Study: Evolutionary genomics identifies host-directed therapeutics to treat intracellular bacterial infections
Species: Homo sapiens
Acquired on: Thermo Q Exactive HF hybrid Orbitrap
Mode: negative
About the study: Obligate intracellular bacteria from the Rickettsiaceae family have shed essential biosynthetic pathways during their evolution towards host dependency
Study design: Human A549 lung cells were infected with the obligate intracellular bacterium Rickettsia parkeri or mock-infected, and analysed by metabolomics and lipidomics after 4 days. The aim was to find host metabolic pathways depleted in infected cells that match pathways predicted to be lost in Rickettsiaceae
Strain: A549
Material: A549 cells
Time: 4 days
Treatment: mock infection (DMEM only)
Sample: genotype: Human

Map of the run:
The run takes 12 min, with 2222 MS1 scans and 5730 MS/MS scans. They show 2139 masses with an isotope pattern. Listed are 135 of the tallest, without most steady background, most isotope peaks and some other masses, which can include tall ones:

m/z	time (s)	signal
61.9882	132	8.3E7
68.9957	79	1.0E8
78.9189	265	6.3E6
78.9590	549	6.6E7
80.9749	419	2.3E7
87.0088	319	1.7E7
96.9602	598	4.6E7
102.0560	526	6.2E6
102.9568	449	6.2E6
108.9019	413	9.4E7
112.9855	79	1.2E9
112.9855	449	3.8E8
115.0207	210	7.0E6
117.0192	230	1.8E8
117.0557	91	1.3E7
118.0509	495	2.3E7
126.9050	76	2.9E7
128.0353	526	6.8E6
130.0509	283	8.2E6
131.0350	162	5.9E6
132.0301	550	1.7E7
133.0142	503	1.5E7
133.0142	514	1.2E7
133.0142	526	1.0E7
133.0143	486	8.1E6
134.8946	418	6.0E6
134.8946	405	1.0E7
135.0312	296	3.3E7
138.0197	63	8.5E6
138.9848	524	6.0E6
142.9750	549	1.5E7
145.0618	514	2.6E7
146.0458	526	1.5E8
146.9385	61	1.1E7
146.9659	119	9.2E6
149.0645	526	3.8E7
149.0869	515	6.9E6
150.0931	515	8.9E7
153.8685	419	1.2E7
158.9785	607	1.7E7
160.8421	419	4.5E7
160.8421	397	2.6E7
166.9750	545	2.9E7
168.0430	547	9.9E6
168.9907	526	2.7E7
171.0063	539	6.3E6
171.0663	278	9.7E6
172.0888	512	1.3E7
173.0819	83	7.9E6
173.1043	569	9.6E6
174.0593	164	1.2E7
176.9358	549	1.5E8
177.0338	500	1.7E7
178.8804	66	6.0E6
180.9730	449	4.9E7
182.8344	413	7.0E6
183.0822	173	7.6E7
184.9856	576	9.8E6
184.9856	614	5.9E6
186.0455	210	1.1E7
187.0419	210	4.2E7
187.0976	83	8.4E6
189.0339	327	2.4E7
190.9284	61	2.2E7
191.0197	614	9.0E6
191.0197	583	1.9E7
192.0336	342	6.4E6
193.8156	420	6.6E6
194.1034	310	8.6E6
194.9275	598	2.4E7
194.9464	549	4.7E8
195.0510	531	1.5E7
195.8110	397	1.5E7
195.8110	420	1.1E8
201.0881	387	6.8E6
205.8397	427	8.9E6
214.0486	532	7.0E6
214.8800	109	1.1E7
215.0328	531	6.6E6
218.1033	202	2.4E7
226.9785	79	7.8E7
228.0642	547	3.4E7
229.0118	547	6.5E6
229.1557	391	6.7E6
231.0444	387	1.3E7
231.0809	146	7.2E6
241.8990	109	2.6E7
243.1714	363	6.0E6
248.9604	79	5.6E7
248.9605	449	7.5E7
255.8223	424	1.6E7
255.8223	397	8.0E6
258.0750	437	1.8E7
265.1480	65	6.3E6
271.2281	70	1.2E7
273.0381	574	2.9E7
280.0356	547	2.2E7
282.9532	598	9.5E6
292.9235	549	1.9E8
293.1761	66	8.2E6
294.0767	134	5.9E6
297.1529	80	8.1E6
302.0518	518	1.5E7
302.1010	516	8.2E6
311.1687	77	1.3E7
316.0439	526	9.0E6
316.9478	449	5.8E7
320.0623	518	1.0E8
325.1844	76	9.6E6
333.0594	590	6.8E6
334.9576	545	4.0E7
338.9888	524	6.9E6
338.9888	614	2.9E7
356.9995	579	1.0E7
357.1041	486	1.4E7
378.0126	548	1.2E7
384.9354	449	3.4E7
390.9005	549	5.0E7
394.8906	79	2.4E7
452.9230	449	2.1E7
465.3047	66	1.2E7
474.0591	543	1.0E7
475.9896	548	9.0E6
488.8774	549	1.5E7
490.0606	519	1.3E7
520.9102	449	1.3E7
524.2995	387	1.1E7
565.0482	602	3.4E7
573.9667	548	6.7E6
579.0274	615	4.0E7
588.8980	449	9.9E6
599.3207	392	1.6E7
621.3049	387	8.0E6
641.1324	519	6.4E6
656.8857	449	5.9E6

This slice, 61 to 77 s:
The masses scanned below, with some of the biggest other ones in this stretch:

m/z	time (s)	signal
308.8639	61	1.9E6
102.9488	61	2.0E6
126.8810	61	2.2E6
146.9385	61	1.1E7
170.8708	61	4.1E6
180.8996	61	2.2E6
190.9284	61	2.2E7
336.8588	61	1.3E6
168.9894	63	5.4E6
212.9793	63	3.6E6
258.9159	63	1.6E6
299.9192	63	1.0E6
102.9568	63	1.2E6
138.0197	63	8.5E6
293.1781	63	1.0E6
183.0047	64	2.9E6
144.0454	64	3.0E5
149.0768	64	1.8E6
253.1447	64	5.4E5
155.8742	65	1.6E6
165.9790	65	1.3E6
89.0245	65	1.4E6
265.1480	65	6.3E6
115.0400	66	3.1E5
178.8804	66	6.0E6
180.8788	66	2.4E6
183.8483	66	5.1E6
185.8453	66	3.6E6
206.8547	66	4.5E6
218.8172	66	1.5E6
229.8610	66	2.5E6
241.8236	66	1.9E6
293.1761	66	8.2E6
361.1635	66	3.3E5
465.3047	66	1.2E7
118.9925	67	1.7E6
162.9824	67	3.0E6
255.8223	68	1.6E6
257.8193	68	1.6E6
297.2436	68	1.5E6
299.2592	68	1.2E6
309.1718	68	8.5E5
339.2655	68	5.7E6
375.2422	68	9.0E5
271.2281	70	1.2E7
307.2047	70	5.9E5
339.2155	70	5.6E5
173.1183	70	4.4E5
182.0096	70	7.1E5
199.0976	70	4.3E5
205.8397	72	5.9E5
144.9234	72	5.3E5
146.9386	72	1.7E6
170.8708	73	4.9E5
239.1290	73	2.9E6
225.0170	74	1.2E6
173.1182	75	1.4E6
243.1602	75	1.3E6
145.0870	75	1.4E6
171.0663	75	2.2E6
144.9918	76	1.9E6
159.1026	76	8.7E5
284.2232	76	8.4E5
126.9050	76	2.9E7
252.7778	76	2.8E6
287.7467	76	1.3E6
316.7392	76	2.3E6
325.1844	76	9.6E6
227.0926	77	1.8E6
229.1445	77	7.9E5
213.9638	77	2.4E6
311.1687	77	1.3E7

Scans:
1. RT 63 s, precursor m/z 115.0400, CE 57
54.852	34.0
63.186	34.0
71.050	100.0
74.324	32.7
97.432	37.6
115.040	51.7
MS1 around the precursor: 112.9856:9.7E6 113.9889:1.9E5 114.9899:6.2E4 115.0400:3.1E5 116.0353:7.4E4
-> Composition C5H7O3-; not identified further. This scan alone may not settle the call.

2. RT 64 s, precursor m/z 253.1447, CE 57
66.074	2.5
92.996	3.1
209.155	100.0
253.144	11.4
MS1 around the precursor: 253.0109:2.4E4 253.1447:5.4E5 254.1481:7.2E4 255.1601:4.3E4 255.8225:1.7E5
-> Ion C14H21O4-, likely [M-H]- of C14H22O4; structure open.
Possible structures for C14H22O4 [M-H]- (probability):
- C=C1C(=O)OC(CCCCCCCC)C1C(=O)O: 14%
- something else: 86%
Assigned peaks:
- 209.155 C13H21O2- loss of CO2
- 253.144 C14H21O4- (precursor)

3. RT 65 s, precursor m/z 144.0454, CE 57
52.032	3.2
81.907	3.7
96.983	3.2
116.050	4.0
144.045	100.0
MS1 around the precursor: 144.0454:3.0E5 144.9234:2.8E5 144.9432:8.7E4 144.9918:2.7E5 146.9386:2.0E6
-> Ion C9H6NO-, likely [M-H]- of C9H7NO; structure open.

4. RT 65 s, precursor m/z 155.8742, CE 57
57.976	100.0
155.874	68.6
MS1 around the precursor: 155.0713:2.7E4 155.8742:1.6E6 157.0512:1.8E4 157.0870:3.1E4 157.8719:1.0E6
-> Likely inorganic or metal-containing ion.

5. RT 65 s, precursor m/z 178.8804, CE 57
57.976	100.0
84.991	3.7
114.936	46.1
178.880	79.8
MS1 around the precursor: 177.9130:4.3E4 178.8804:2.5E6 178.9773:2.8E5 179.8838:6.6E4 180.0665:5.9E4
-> Likely inorganic or metal-containing ion.

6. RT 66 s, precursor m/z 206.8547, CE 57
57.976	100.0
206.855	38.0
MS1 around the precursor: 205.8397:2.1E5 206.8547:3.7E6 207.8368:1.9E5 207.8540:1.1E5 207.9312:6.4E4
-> Likely inorganic or metal-containing ion. This scan alone may not settle the call.

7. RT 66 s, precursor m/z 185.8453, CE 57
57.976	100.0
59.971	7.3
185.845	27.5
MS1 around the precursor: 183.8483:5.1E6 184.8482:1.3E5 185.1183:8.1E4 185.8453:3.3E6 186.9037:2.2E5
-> Likely inorganic or metal-containing ion. This scan alone may not settle the call.

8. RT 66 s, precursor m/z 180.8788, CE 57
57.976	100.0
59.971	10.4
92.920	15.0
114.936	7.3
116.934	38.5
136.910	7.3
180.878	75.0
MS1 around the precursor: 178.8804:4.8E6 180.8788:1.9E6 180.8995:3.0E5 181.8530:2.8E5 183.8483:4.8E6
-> Likely inorganic or metal-containing ion.

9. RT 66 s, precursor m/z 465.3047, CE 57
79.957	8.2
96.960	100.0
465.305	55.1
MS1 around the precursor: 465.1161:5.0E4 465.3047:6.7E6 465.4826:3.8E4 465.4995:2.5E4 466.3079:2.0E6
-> [M-H]- of C27H46O4S; best candidate, uncertain: cholesterol sulfate, CC(C)CCCC(C)C1CCC2C3CC=C4CC(OS(=O)(=O)O)CCC4(C)C3CCC12C. Likely class: Steroids and steroid derivatives.
Possible structures for C27H46O4S [M-H]- (probability):
- cholesterol sulfate, CC(C)CCCC(C)C1CCC2C3CC=C4CC(OS(=O)(=O)O)CCC4(C)C3CCC12C: 52%
- something else: 48%
Assigned peaks:
- 96.960 HO4S-
- 465.305 C27H45O4S- (precursor)

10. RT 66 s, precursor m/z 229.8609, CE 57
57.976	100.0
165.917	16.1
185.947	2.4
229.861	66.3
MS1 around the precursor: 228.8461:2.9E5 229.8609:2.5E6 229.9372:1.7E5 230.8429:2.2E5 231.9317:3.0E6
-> Likely inorganic or metal-containing ion.

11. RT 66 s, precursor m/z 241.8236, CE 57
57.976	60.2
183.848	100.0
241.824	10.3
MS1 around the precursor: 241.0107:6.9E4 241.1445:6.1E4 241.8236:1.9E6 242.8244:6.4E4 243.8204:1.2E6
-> Likely inorganic or metal-containing ion. This scan alone may not settle the call.

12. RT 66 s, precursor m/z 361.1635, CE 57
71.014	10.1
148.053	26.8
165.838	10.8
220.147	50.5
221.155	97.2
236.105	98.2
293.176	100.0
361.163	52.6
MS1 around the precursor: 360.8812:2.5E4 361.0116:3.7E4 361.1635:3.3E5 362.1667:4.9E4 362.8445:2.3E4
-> [M-H+HCOONa]- of C17H26O4; best candidate, uncertain: CC(C)(C)C1=CC(O)(CCC(=O)O)C=C(C(C)(C)C)C1=O. Another ion of the same compound would help confirm this.
Assigned peaks:
- 71.014 C3H3O2-
- 148.053 C9H8O2-•
- 220.147 C14H20O2-•
- 221.155 C14H21O2-
- 236.105 C13H16O4-•
- 293.176 C17H25O4- loss of CHNaO2
- 361.163 C18H26NaO6- (precursor)

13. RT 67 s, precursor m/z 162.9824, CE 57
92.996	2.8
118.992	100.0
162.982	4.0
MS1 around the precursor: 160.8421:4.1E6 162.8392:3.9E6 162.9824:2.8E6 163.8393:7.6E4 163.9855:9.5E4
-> [M-H]- of C3HF5O2, probably PFPrA, O=C(O)C(F)(F)C(F)(F)F. The spectrum may be mixed.
Possible structures for C3HF5O2 [M-H]- (probability):
- PFPrA, O=C(O)C(F)(F)C(F)(F)F: 84%
- something else: 16%
Assigned peaks:
- 118.992 C2F5- loss of CO2
- 162.982 C3F5O2- (precursor)

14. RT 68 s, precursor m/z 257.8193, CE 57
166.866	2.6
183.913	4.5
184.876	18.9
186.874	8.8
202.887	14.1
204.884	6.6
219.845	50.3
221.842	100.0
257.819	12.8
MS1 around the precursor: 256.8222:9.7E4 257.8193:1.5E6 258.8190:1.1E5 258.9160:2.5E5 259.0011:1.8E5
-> Likely inorganic or metal-containing ion.

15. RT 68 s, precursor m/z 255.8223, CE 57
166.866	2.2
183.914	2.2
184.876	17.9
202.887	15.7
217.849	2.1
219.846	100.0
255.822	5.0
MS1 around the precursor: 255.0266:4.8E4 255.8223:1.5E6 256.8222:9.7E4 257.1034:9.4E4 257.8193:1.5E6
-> Likely inorganic or metal-containing ion.

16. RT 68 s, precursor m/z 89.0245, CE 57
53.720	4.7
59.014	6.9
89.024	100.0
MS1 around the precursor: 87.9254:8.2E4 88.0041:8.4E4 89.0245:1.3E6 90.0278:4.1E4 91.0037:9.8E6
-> Ion C3H5O3-, likely [M-H]- of C3H6O3; structure open. This scan alone may not settle the call.
Possible structures for C3H6O3 [M-H]- (probability):
- 3-hydroxypropionic acid, O=C(O)CCO: 29%
- 3-(hydroxymethyl)oxiran-2-ol, OCC1OC1O: 10%
- Methoxyacetic acid, COCC(=O)O: 9%
- something else: 52%
Assigned peaks:
- 59.014 C2H3O2- loss of CH2O
- 89.024 C3H5O3- (precursor)

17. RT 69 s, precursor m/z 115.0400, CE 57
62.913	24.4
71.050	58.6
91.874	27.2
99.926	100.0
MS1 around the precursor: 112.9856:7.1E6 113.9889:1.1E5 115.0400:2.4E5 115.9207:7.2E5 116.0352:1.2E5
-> Ion C5H7O3-, likely [M-H]- of C5H8O3; structure open. Some main peaks are unassigned, so the spectrum may be mixed.

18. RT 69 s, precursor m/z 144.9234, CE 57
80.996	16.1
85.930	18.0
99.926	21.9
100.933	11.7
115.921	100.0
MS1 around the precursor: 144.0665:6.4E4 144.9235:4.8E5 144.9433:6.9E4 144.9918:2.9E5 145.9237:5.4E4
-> Likely inorganic or metal-containing ion.

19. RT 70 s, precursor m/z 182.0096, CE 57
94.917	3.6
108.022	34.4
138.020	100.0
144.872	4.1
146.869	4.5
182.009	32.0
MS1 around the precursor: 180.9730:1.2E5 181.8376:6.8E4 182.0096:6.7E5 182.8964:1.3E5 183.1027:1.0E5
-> Tentatively 5-Nitrosalicylic acid, O=C(O)c1cc([N+](=O)[O-])ccc1O or a related isomer (C7H5NO5, [M-H]-). Likely class: Benzene and substituted derivatives.
Possible structures for C7H5NO5 [M-H]- (probability):
- 5-Nitrosalicylic acid, O=C(O)c1cc([N+](=O)[O-])ccc1O: 26%
- 2-hydroxy-4-nitrobenzoic acid, O=C(O)c1ccc([N+](=O)[O-])cc1O: 4%
- 4-hydroxy-3-nitrobenzoic acid, O=C(O)c1ccc(O)c([N+](=O)[O-])c1: 3%
- something else: 67%
Assigned peaks:
- 108.022 C6H4O2-•
- 138.020 C6H4NO3- loss of CO2
- 182.009 C7H4NO5- (precursor)

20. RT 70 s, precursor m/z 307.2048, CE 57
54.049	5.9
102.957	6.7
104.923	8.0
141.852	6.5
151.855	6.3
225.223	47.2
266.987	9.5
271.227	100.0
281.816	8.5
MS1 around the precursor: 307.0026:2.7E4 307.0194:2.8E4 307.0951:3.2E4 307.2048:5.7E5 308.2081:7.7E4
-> Best ion formula, uncertain: C16H32ClO3-. Another ion of the same compound would help confirm this.
Assigned peaks:
- 225.223 C15H29O- loss of CH3ClO2
- 271.227 C16H31O3- loss of HCl

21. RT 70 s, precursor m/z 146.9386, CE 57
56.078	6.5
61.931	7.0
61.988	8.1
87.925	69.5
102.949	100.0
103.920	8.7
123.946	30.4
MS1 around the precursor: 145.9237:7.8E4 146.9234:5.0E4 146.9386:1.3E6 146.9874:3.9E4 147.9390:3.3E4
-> Likely inorganic or metal-containing ion.

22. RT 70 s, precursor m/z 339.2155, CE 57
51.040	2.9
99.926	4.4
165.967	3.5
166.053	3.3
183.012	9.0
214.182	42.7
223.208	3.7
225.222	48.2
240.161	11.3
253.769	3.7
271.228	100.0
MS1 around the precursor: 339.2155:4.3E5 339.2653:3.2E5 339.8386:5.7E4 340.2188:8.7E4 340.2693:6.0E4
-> Appears at about the same time as scan 20, and the two masses fit one molecule, C16H32O3, as [M+Cl]- there and [M-H+HCOONa]- here. Tentatively hydroxyhexadecanoate, CCCCCCCCCCCCCCC(O)C(=O)O or a related isomer (C16H32O3, [M-H+HCOONa]-). Likely class: Fatty Acyls. Another ion of the same compound would help confirm this.
Assigned peaks:
- 225.222 C15H29O-
- 271.228 C16H31O3- loss of CHNaO2

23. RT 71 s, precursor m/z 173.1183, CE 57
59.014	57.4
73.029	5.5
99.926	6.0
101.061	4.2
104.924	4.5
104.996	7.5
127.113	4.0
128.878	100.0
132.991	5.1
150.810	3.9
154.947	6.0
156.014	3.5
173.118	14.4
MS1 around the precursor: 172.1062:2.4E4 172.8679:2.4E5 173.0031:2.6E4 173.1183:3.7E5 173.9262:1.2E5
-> Composition C9H17O3-; not identified further. Some main peaks are unassigned, so the spectrum may be mixed.

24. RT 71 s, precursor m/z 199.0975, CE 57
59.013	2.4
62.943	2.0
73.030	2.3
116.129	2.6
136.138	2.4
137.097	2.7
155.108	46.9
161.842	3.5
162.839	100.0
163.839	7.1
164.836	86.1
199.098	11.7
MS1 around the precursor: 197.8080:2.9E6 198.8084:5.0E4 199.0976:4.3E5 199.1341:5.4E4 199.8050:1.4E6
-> Ion C10H15O4-, likely [M-H]- of C10H16O4; structure open. Some main peaks are unassigned, so the spectrum may be mixed.

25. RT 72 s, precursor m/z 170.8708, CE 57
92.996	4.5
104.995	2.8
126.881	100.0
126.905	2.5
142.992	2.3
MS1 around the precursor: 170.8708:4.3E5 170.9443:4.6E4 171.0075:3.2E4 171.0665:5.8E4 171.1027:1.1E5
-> Likely inorganic or metal-containing ion.

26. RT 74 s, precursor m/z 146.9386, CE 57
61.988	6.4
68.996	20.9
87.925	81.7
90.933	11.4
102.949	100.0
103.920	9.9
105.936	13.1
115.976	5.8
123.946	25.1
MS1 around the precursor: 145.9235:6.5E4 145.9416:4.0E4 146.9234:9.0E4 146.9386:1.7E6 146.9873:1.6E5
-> Likely inorganic or metal-containing ion.

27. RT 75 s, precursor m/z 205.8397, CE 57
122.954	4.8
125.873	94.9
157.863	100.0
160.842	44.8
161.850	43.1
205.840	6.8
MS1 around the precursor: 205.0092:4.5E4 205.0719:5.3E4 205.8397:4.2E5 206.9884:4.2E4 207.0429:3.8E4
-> Likely inorganic or metal-containing ion.

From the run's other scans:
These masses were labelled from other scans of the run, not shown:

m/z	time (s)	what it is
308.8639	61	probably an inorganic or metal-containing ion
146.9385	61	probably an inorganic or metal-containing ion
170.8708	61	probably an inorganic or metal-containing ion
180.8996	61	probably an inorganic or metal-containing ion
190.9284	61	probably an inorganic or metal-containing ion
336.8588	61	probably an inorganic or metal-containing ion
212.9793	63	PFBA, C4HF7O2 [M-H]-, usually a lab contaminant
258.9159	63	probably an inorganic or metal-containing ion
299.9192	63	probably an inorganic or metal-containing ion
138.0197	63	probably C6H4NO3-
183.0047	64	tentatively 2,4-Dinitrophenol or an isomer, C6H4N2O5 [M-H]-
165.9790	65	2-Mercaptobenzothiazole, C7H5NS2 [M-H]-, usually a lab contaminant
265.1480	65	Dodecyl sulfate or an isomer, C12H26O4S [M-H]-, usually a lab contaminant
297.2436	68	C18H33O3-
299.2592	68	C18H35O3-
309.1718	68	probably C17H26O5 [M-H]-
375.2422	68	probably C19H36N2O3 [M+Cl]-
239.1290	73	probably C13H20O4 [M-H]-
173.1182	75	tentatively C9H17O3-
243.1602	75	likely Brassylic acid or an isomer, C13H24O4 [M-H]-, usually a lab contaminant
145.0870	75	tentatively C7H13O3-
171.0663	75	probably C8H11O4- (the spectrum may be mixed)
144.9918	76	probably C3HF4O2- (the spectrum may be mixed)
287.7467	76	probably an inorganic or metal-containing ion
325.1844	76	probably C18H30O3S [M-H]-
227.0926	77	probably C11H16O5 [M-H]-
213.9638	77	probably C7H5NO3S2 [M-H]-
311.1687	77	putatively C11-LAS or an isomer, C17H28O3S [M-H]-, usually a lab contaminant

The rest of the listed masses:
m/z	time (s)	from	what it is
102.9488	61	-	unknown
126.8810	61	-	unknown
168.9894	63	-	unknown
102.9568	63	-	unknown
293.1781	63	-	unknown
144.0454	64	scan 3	probably C9H7NO [M-H]-
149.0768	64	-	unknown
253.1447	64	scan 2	probably C14H22O4 [M-H]-
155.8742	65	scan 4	probably an inorganic or metal-containing ion
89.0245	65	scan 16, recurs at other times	probably C3H6O3 [M-H]- (perhaps background, or a peak's tail)
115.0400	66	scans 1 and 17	probably C5H8O3 [M-H]- (the spectrum may be mixed)
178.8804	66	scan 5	probably an inorganic or metal-containing ion
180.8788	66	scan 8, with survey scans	probably an isotope peak of 178.8804
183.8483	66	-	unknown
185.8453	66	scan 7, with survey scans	probably an isotope peak of 183.8483
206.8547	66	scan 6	probably an inorganic or metal-containing ion
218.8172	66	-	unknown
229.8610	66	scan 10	probably an inorganic or metal-containing ion
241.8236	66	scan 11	probably an inorganic or metal-containing ion
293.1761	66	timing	probably [M-H]- of the molecule that gives 361.1635 (tentatively CC(C)(C)C1=CC(O)(CCC(=O)O)C=C(C(C)(C)C)C1=O), usually a lab contaminant
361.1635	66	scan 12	tentatively CC(C)(C)C1=CC(O)(CCC(=O)O)C=C(C(C)(C)C)C1=O, C17H26O4 [M-H+HCOONa]-, usually a lab contaminant
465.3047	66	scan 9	tentatively cholesterol sulfate, C27H46O4S [M-H]-
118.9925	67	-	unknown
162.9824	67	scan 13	likely PFPrA, C3HF5O2 [M-H]- (the spectrum may be mixed)
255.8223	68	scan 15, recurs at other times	probably an inorganic or metal-containing ion (perhaps background, or a peak's tail)
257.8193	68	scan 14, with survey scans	probably an isotope peak of 255.8223
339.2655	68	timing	probably [M-H]- of the molecule that gives 375.2422 (C19H36N2O3)
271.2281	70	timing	probably [M-H]- of the molecule that gives 339.2155 (tentatively hydroxyhexadecanoate or an isomer)
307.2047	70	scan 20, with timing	probably [M+Cl]- of the molecule that gives 339.2155 (tentatively hydroxyhexadecanoate or an isomer)
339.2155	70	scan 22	tentatively hydroxyhexadecanoate or an isomer, C16H32O3 [M-H+HCOONa]-
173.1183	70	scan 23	probably C9H17O3- (the spectrum may be mixed)
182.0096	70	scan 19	tentatively 5-Nitrosalicylic acid or an isomer, C7H5NO5 [M-H]-
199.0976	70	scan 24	probably C10H16O4 [M-H]- (the spectrum may be mixed)
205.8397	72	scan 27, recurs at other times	probably an inorganic or metal-containing ion (perhaps background, or a peak's tail)
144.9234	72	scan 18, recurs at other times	probably an inorganic or metal-containing ion (perhaps background, or a peak's tail)
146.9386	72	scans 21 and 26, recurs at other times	probably an inorganic or metal-containing ion (perhaps background, or a peak's tail)
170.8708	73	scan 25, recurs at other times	probably an inorganic or metal-containing ion (perhaps background, or a peak's tail)
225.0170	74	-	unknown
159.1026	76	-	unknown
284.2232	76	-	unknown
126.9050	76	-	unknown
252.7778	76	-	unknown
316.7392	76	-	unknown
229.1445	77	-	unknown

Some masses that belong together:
- At 66 s, 2 masses probably come from one molecule, tentatively CC(C)(C)C1=CC(O)(CCC(=O)O)C=C(C(C)(C)C)C1=O (C17H26O4), usually a lab contaminant: 361.1635 [M-H+HCOONa]- and 293.1761 [M-H]-.
- At 68 s, 2 masses probably come from one molecule, C19H36N2O3: 375.2422 [M+Cl]- and 339.2655 [M-H]-.
- At 70 s, 3 masses probably come from one molecule, tentatively hydroxyhexadecanoate or an isomer (C16H32O3): 339.2155 [M-H+HCOONa]-, 271.2281 [M-H]- and 307.2047 [M+Cl]-.